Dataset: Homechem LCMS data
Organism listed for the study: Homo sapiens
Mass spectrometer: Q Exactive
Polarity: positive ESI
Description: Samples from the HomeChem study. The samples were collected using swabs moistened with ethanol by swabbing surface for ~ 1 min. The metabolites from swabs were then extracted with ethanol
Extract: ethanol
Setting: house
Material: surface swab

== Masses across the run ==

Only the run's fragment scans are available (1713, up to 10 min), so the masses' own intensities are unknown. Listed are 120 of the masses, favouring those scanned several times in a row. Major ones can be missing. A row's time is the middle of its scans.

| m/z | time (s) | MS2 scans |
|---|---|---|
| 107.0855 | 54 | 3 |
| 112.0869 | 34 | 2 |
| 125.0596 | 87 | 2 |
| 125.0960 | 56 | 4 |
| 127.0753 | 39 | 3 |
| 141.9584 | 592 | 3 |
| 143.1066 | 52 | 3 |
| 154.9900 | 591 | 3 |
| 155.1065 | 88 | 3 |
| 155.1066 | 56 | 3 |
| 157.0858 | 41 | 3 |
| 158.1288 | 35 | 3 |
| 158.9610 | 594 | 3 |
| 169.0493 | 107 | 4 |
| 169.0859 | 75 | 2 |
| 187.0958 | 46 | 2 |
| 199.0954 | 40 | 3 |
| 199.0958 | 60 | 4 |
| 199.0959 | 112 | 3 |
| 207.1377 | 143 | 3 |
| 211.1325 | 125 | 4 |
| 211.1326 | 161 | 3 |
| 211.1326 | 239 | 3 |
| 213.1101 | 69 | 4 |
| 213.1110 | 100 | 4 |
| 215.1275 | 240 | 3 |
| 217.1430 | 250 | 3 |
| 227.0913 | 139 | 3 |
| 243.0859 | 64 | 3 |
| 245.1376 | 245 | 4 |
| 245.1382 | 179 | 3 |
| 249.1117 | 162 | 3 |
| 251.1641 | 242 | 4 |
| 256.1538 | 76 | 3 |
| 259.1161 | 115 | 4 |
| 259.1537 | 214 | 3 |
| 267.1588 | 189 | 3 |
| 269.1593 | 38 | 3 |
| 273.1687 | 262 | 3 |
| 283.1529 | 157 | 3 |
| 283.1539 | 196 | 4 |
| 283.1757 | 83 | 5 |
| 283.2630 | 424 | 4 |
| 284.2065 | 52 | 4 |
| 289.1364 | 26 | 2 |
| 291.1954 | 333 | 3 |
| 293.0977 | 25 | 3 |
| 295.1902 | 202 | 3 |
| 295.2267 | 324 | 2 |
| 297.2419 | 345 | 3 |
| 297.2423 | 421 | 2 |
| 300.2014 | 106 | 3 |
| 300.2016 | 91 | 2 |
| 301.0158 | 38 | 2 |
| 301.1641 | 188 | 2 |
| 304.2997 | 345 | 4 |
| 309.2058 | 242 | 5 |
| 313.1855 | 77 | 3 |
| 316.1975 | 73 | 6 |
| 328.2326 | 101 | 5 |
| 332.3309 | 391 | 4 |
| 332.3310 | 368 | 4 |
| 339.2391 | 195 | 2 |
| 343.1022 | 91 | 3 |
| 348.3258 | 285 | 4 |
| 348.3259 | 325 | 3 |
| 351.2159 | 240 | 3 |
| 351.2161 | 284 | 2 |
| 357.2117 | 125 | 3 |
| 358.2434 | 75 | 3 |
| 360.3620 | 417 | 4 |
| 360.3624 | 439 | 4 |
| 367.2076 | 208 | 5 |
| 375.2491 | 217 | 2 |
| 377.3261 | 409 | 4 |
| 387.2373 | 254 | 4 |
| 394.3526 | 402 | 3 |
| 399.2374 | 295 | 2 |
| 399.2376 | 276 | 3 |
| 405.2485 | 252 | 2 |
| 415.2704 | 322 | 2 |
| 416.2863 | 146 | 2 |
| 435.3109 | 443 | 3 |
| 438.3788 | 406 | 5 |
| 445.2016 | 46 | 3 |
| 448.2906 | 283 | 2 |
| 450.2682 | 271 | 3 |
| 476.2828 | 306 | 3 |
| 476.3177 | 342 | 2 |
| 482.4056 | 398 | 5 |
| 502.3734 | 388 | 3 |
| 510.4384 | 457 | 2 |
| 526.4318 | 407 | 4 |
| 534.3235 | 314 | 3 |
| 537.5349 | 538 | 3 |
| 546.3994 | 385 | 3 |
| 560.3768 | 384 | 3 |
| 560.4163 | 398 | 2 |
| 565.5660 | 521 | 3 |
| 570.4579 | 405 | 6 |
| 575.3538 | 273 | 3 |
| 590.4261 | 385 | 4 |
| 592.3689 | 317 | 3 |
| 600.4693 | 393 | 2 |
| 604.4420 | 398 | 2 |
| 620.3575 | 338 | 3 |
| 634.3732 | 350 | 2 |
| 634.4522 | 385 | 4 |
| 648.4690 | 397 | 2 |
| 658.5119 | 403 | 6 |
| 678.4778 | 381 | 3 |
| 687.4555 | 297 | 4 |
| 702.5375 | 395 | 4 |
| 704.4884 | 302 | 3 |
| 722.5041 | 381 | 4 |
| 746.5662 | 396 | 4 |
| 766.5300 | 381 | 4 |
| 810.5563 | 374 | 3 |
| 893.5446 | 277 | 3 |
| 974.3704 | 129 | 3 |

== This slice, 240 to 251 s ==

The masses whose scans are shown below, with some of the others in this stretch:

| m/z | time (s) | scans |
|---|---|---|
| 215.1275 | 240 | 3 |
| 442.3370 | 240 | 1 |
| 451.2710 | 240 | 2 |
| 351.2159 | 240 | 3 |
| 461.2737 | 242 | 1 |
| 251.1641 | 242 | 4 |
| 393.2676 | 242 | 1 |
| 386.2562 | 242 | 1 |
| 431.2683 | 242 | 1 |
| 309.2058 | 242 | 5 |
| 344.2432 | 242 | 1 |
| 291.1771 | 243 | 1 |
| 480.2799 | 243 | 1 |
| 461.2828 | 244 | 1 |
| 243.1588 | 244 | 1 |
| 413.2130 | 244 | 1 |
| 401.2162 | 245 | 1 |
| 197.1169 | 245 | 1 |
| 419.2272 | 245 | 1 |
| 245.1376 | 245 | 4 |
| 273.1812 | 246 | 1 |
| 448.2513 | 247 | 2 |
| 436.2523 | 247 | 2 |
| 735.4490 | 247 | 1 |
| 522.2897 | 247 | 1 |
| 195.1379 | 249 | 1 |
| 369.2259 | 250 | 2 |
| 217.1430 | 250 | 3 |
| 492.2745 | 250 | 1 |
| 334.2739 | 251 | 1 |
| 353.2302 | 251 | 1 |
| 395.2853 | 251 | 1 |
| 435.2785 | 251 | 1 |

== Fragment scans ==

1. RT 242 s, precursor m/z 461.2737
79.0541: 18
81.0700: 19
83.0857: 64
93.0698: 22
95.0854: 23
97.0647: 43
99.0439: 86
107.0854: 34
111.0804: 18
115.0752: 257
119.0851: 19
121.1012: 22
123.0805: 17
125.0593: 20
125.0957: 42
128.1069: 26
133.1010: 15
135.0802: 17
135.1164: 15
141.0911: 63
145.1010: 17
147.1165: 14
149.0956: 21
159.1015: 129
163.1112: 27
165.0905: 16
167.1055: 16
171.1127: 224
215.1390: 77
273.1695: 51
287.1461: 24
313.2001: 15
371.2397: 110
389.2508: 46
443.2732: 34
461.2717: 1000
Best ion formula, uncertain: C21H42NaO9+. Another ion of the same compound would help confirm this. (p = 0.59).
Annotated peaks:
461.2717 C21H42NaO9+ (precursor)
389.2508 C18H38NaO7+
371.2397 C18H36NaO6+
287.1461 C12H24NaO6+
273.1695 C14H25O5+
167.1055 C10H15O2+
165.0905 C10H13O2+
163.1112 C11H15O+
159.1015 C8H15O3+
149.0956 C10H13O+
147.1165 C11H15+
145.1010 C11H13+
141.0911 C8H13O2+
135.1164 C10H15+
133.1010 C10H13+
125.0593 C7H9O2+
123.0805 C8H11O+
121.1012 C9H13+
119.0851 C9H11+
115.0752 C6H11O2+
111.0804 C7H11O+
107.0854 C8H11+
99.0439 C5H7O2+
97.0647 C6H9O+
95.0854 C7H11+
93.0698 C7H9+
83.0857 C6H11+
81.0700 C6H9+
79.0541 C6H7+

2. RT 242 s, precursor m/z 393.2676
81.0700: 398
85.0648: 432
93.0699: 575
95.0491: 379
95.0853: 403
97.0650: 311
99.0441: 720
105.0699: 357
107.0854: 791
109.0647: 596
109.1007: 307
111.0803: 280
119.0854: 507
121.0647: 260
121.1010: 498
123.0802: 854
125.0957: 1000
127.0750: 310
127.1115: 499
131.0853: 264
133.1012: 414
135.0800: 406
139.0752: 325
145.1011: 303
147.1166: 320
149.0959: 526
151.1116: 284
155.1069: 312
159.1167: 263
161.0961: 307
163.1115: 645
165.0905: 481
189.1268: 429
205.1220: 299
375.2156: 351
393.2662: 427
Low-mass fragments fit 163.1115 C11H15O+, 159.1167 C12H15+, 155.1069 C9H15O2+, 151.1116 C10H15O+, 149.0959 C10H13O+, 147.1166 C11H15+, 145.1011 C11H13+, 133.1012 C10H13+, 131.0853 C10H11+, 127.1115 C8H15O+, 127.0750 C7H11O2+, 123.0802 C8H11O+, 121.1010 C9H13+, 121.0647 C8H9O+, 119.0854 C9H11+, 111.0803 C7H11O+, 109.1007 C8H13+, 109.0647 C7H9O+, 107.0854 C8H11+, 105.0699 C8H9+, 99.0441 C5H7O2+, 97.0650 C6H9O+, 95.0853 C7H11+, 95.0491 C6H7O+, 93.0699 C7H9+, 85.0648 C5H9O+, 81.0700 C6H9+. Candidate ion formulas, none certain: C20H41O5S+ 0.40.

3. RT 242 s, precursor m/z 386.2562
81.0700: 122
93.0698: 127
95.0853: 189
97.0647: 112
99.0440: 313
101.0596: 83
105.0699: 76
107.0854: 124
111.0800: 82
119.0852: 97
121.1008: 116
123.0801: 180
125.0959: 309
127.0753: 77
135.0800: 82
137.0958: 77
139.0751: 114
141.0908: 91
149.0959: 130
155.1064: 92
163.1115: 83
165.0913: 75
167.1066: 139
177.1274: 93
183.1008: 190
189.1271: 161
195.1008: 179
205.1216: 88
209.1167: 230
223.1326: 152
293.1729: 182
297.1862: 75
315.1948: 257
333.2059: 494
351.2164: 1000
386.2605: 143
Low-mass fragments fit 165.0913 C10H13O2+, 163.1115 C11H15O+, 155.1064 C9H15O2+, 149.0959 C10H13O+, 141.0908 C8H13O2+, 137.0958 C9H13O+, 127.0753 C7H11O2+, 123.0801 C8H11O+, 121.1008 C9H13+, 119.0852 C9H11+, 107.0854 C8H11+, 105.0699 C8H9+, 101.0596 C5H9O2+, 99.0440 C5H7O2+, 97.0647 C6H9O+, 95.0853 C7H11+, 93.0698 C7H9+, 81.0700 C6H9+.

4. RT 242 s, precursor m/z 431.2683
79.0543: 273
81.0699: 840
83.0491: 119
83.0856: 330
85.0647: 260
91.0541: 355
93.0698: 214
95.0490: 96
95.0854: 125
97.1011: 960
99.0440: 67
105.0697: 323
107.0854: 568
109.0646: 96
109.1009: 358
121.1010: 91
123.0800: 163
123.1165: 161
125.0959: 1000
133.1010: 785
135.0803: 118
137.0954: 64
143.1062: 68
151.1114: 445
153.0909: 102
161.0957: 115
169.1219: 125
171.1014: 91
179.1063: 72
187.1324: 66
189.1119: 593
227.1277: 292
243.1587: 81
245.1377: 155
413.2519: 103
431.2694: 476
Low-mass fragments fit 171.1014 C9H15O3+, 169.1219 C10H17O2+, 151.1114 C10H15O+, 143.1062 C8H15O2+, 133.1010 C10H13+, 123.1165 C9H15+, 121.1010 C9H13+, 109.1009 C8H13+, 109.0646 C7H9O+, 107.0854 C8H11+, 105.0697 C8H9+, 99.0440 C5H7O2+, 97.1011 C7H13+, 95.0854 C7H11+, 95.0490 C6H7O+, 93.0698 C7H9+, 91.0541 C7H7+, 85.0647 C5H9O+, 83.0856 C6H11+, 83.0491 C5H7O+, 81.0699 C6H9+, 79.0543 C6H7+. Candidate ion formulas, none certain: C20H39N4O4S+ 0.35.

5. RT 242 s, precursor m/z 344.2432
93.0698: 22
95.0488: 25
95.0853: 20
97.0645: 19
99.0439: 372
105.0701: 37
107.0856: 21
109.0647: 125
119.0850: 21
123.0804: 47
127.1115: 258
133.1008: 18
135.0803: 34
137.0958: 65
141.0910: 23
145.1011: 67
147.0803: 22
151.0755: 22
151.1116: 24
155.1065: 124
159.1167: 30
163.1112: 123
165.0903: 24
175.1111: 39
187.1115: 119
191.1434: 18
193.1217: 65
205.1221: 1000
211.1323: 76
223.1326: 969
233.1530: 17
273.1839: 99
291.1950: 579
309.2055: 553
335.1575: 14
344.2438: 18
C18H34NO5+; most likely C18H30O5 as [M+NH4]+. No structure assigned. (p = 0.91).
Annotated peaks:
344.2438 C18H34NO5+ (precursor)
309.2055 C18H29O4+
291.1950 C18H27O3+
273.1839 C18H25O2+
211.1323 C12H19O3+
187.1115 C13H15O+
163.1112 C11H15O+
155.1065 C9H15O2+
145.1011 C11H13+
137.0958 C9H13O+
127.1115 C8H15O+
123.0804 C8H11O+
109.0647 C7H9O+
99.0439 C5H7O2+

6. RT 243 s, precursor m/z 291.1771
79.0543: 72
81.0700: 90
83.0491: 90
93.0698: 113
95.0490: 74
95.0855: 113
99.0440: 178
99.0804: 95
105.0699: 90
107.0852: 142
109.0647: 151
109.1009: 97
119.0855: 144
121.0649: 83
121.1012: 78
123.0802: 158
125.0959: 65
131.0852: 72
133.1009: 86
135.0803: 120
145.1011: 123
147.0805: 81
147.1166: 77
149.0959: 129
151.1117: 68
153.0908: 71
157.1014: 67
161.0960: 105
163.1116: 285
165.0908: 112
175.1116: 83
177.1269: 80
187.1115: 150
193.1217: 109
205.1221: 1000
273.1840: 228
Low-mass fragments fit 163.1116 C11H15O+, 157.1014 C12H13+, 151.1117 C10H15O+, 149.0959 C10H13O+, 147.1166 C11H15+, 145.1011 C11H13+, 133.1009 C10H13+, 131.0852 C10H11+, 123.0802 C8H11O+, 121.1012 C9H13+, 121.0649 C8H9O+, 119.0855 C9H11+, 109.1009 C8H13+, 109.0647 C7H9O+, 107.0852 C8H11+, 105.0699 C8H9+, 99.0804 C6H11O+, 95.0855 C7H11+, 95.0490 C6H7O+, 93.0698 C7H9+, 83.0491 C5H7O+, 81.0700 C6H9+, 79.0543 C6H7+.

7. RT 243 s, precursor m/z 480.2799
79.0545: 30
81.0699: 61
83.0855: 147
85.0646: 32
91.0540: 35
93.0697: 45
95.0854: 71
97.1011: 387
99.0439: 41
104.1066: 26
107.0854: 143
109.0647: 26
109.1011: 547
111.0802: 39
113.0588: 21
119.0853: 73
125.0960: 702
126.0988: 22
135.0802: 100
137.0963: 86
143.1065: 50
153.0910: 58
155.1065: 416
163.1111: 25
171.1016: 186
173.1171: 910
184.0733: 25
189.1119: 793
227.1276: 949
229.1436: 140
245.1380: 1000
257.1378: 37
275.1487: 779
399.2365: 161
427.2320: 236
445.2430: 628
Best ion formula, uncertain: C22H42NO10+.
Annotated peaks:
445.2430 C22H37O9+
427.2320 C22H35O8+
399.2365 C21H35O7+
275.1487 C13H23O6+
245.1380 C12H21O5+
229.1436 C12H21O4+
227.1276 C12H19O4+
189.1119 C9H17O4+
173.1171 C9H17O3+
171.1016 C9H15O3+
155.1065 C9H15O2+
153.0910 C9H13O2+
143.1065 C8H15O2+
137.0963 C9H13O+
119.0853 C9H11+
109.1011 C8H13+
107.0854 C8H11+
99.0439 C5H7O2+
97.1011 C7H13+
95.0854 C7H11+
93.0697 C7H9+
83.0855 C6H11+
81.0699 C6H9+

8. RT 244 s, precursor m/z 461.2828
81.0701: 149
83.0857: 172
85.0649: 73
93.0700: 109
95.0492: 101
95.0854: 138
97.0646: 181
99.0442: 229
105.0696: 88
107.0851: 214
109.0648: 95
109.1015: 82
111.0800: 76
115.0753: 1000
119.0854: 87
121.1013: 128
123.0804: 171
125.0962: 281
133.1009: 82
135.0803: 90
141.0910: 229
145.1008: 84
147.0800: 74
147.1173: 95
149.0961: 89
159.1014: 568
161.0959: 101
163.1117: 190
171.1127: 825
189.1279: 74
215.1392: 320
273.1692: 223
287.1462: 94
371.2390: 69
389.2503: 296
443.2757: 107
Candidate ion formulas, none certain: C26H41N2O3S+ 0.68. If right, neutral C26H40N2O3S, [M+H]+. Assuming C26H41N2O3S+: fragment formulas: 389.2503 C24H37O2S+, 371.2390 C24H35OS+, 287.1462 C18H23OS+, 215.1392 C10H19N2O3+, 189.1279 C13H17O+, 171.1127 C8H15N2O2+, 163.1117 C11H15O+, 161.0959 C11H13O+, 159.1014 C8H15O3+, 149.0961 C10H13O+, 147.1173 C11H15+, 147.0800 C10H11O+, 145.1008 C11H13+, 141.0910 C8H13O2+, 133.1009 C10H13+, 123.0804 C8H11O+, 121.1013 C9H13+, 119.0854 C9H11+, 115.0753 C6H11O2+, 111.0800 C7H11O+, 109.1015 C8H13+, 109.0648 C7H9O+, 107.0851 C8H11+, 105.0696 C8H9+, 99.0442 C5H7O2+, 97.0646 C6H9O+, 95.0854 C7H11+, 95.0492 C6H7O+, 93.0700 C7H9+, 85.0649 C5H9O+, 83.0857 C6H11+, 81.0701 C6H9+.

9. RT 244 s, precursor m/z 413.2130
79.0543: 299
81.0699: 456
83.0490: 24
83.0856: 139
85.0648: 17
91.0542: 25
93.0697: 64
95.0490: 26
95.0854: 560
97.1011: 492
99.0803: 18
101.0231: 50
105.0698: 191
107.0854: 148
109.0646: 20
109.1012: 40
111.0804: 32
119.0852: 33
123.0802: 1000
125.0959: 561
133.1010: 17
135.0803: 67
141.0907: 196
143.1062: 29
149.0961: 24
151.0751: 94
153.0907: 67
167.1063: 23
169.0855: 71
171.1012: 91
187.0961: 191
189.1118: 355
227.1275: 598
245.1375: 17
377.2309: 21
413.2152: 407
Best ion formula, uncertain: C19H34NaO8+.
Annotated peaks:
413.2152 C19H34NaO8+ (precursor)
227.1275 C12H19O4+
189.1118 C9H17O4+
187.0961 C9H15O4+
171.1012 C9H15O3+
169.0855 C9H13O3+
153.0907 C9H13O2+
151.0751 C9H11O2+
141.0907 C8H13O2+
123.0802 C8H11O+
107.0854 C8H11+
105.0698 C8H9+
101.0231 C4H5O3+
97.1011 C7H13+
95.0854 C7H11+
93.0697 C7H9+
83.0856 C6H11+
81.0699 C6H9+
79.0543 C6H7+

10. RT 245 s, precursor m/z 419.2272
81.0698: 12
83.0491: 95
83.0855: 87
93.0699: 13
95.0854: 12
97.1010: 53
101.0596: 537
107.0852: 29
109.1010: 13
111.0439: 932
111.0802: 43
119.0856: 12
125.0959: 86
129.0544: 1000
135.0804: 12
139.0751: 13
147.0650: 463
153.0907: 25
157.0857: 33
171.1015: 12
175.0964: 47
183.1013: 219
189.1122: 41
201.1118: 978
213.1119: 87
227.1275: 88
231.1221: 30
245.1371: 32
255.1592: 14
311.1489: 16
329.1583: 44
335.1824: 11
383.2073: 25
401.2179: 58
Tentatively (AA-BD)2 linear, O=C(O)CCCCC(=O)OCCCCOC(=O)CCCCC(=O)OCCCCO or a related isomer (C20H34O9, [M+H]+). (p = 0.56).
Candidates for C20H34O9 [M+H]+, with the chance of each:
0.30 (AA-BD)2 linear, O=C(O)CCCCC(=O)OCCCCOC(=O)CCCCC(=O)OCCCCO
0.70 other
Annotated peaks:
401.2179 C20H33O8+
329.1583 C16H25O7+
227.1275 C12H19O4+
213.1119 C11H17O4+
201.1118 C10H17O4+
189.1122 C9H17O4+
183.1013 C10H15O3+
175.0964 C8H15O4+
147.0650 C6H11O4+
129.0544 C6H9O3+
111.0802 C7H11O+
111.0439 C6H7O2+
101.0596 C5H9O2+
97.1010 C7H13+
83.0855 C6H11+
83.0491 C5H7O+

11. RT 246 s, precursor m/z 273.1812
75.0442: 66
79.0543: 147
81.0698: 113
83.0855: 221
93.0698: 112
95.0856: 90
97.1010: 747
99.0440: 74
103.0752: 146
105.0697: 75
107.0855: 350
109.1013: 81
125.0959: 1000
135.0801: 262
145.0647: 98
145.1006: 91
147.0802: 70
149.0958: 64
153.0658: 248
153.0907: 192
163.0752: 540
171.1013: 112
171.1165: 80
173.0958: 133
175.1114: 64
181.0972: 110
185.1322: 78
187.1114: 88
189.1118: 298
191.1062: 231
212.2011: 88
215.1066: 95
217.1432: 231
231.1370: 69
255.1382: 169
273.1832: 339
Candidate ion formulas, none certain: C13H25N2O4+ 0.82. If right, neutral C13H24N2O4, [M+H]+. Assuming C13H25N2O4+: fragment formulas: 217.1432 C11H21O4+, 191.1062 C12H15O2+, 189.1118 C9H17O4+, 175.1114 C12H15O+, 173.0958 C12H13O+, 171.1013 C9H15O3+, 163.0752 C10H11O2+, 153.0907 C9H13O2+, 149.0958 C10H13O+, 147.0802 C10H11O+, 145.1006 C11H13+, 145.0647 C10H9O+, 109.1013 C8H13+, 107.0855 C8H11+, 105.0697 C8H9+, 103.0752 C5H11O2+, 99.0440 C5H7O2+, 97.1010 C7H13+, 95.0856 C7H11+, 93.0698 C7H9+, 83.0855 C6H11+, 81.0698 C6H9+, 79.0543 C6H7+, 75.0442 C3H7O2+.

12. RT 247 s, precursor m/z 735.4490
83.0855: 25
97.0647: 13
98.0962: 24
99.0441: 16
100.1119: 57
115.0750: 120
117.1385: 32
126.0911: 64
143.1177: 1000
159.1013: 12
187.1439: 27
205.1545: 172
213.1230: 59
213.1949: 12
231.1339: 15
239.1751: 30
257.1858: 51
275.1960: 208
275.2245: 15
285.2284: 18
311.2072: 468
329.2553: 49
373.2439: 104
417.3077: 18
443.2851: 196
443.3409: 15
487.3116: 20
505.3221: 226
Low-mass fragments fit 143.1177 C7H15N2O+, 126.0911 C7H12NO+, 115.0750 C6H11O2+, 100.1119 C6H14N+. Candidate ion formulas, none certain: C33H63N6O12+ 0.10.

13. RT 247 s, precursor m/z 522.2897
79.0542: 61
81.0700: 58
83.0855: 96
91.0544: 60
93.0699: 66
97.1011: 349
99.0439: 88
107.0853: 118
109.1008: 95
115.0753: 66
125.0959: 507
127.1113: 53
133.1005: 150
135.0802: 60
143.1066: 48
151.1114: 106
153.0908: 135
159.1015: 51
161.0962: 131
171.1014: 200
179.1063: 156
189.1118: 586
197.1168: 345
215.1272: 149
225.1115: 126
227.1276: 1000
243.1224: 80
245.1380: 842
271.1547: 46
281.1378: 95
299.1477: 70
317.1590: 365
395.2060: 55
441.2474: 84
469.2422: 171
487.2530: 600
Best ion formula, uncertain: C24H44NO11+.
Annotated peaks:
487.2530 C24H39O10+
469.2422 C24H37O9+
441.2474 C23H37O8+
395.2060 C21H31O7+
317.1590 C15H25O7+
299.1477 C15H23O6+
281.1378 C15H21O5+
271.1547 C14H23O5+
245.1380 C12H21O5+
243.1224 C12H19O5+
227.1276 C12H19O4+
225.1115 C12H17O4+
215.1272 C11H19O4+
197.1168 C11H17O3+
189.1118 C9H17O4+
179.1063 C11H15O2+
171.1014 C9H15O3+
161.0962 C11H13O+
159.1015 C8H15O3+
153.0908 C9H13O2+
151.1114 C10H15O+
143.1066 C8H15O2+
133.1005 C10H13+
127.1113 C8H15O+
115.0753 C6H11O2+
109.1008 C8H13+
107.0853 C8H11+
99.0439 C5H7O2+
97.1011 C7H13+
93.0699 C7H9+
91.0544 C7H7+
83.0855 C6H11+
81.0700 C6H9+
79.0542 C6H7+

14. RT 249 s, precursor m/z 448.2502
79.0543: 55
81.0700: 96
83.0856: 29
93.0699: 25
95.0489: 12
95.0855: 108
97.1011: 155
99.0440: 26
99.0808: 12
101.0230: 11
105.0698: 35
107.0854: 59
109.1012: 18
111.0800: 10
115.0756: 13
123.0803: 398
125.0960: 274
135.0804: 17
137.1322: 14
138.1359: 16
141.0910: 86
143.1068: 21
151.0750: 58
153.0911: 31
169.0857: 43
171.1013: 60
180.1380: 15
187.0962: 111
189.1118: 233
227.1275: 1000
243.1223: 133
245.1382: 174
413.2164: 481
Low-mass fragments fit 171.1013 C9H15O3+, 141.0910 C8H13O2+, 123.0803 C8H11O+, 107.0854 C8H11+, 97.1011 C7H13+, 95.0855 C7H11+, 81.0700 C6H9+, 79.0543 C6H7+.

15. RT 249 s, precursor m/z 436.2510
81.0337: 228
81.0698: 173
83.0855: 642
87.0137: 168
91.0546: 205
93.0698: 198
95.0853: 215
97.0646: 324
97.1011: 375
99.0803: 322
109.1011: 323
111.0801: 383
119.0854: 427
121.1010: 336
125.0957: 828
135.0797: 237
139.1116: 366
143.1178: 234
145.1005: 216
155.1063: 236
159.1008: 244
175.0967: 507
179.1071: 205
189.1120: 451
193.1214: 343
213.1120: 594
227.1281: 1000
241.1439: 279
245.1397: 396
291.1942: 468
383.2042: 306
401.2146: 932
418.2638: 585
Appears at about the same time as scan 10, and the two masses fit one molecule, C20H34O9, as [M+H]+ there and [M+NH4]+ here. The ion is then C20H38NO9+.
Annotated peaks:
291.1942 C18H27O3+
241.1439 C13H21O4+
227.1281 C12H19O4+
213.1120 C11H17O4+
193.1214 C12H17O2+
189.1120 C9H17O4+
179.1071 C11H15O2+
175.0967 C8H15O4+
159.1008 C8H15O3+
155.1063 C9H15O2+
145.1005 C11H13+
139.1116 C9H15O+
121.1010 C9H13+
119.0854 C9H11+
111.0801 C7H11O+
109.1011 C8H13+
99.0803 C6H11O+
97.1011 C7H13+
97.0646 C6H9O+
95.0853 C7H11+
93.0698 C7H9+
91.0546 C7H7+
83.0855 C6H11+
81.0698 C6H9+
81.0337 C5H5O+

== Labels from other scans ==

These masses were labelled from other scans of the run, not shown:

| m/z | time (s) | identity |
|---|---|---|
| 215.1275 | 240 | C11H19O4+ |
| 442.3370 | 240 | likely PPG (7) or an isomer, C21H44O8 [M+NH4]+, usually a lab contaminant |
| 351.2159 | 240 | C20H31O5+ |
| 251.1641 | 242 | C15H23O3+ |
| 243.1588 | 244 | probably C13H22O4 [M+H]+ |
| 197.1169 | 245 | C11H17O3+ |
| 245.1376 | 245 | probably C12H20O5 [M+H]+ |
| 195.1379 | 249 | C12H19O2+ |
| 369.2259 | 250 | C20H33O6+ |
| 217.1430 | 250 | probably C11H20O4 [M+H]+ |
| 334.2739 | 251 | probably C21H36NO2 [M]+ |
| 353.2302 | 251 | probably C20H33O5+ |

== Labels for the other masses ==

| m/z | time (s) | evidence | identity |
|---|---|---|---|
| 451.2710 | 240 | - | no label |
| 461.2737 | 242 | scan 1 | tentatively C21H42NaO9+ |
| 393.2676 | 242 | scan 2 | no label |
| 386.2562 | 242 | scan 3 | no label |
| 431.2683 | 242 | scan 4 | no label |
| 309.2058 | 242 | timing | probably [M+H-H2O]+ of the molecule that gives 344.2432 (C18H30O5) |
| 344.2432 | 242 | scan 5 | probably C18H30O5 [M+NH4]+ |
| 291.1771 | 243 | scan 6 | no label |
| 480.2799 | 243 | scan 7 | tentatively C22H42NO10+ |
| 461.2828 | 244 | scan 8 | no label |
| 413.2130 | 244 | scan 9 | tentatively C19H34NaO8+ |
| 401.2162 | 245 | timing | probably [M+H-H2O]+ of the molecule that gives 419.2272 (tentatively (AA-BD)2 linear or an isomer), usually a lab contaminant |
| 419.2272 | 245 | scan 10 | tentatively (AA-BD)2 linear or an isomer, C20H34O9 [M+H]+, usually a lab contaminant |
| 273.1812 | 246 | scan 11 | no label |
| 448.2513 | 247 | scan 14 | no label |
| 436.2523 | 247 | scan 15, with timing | probably [M+NH4]+ of the molecule that gives 419.2272 (tentatively (AA-BD)2 linear or an isomer), usually a lab contaminant |
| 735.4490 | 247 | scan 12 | no label |
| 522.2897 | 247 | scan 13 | tentatively C24H44NO11+ |
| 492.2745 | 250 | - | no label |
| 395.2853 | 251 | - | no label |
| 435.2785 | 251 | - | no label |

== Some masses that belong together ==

- At 242 s, 2 masses probably come from one molecule, C18H30O5: 344.2432 [M+NH4]+ and 309.2058 [M+H-H2O]+.
- At 245 s, 3 masses probably come from one molecule, tentatively (AA-BD)2 linear or an isomer (C20H34O9), usually a lab contaminant: 419.2272 [M+H]+, 436.2523 [M+NH4]+ and 401.2162 [M+H-H2O]+.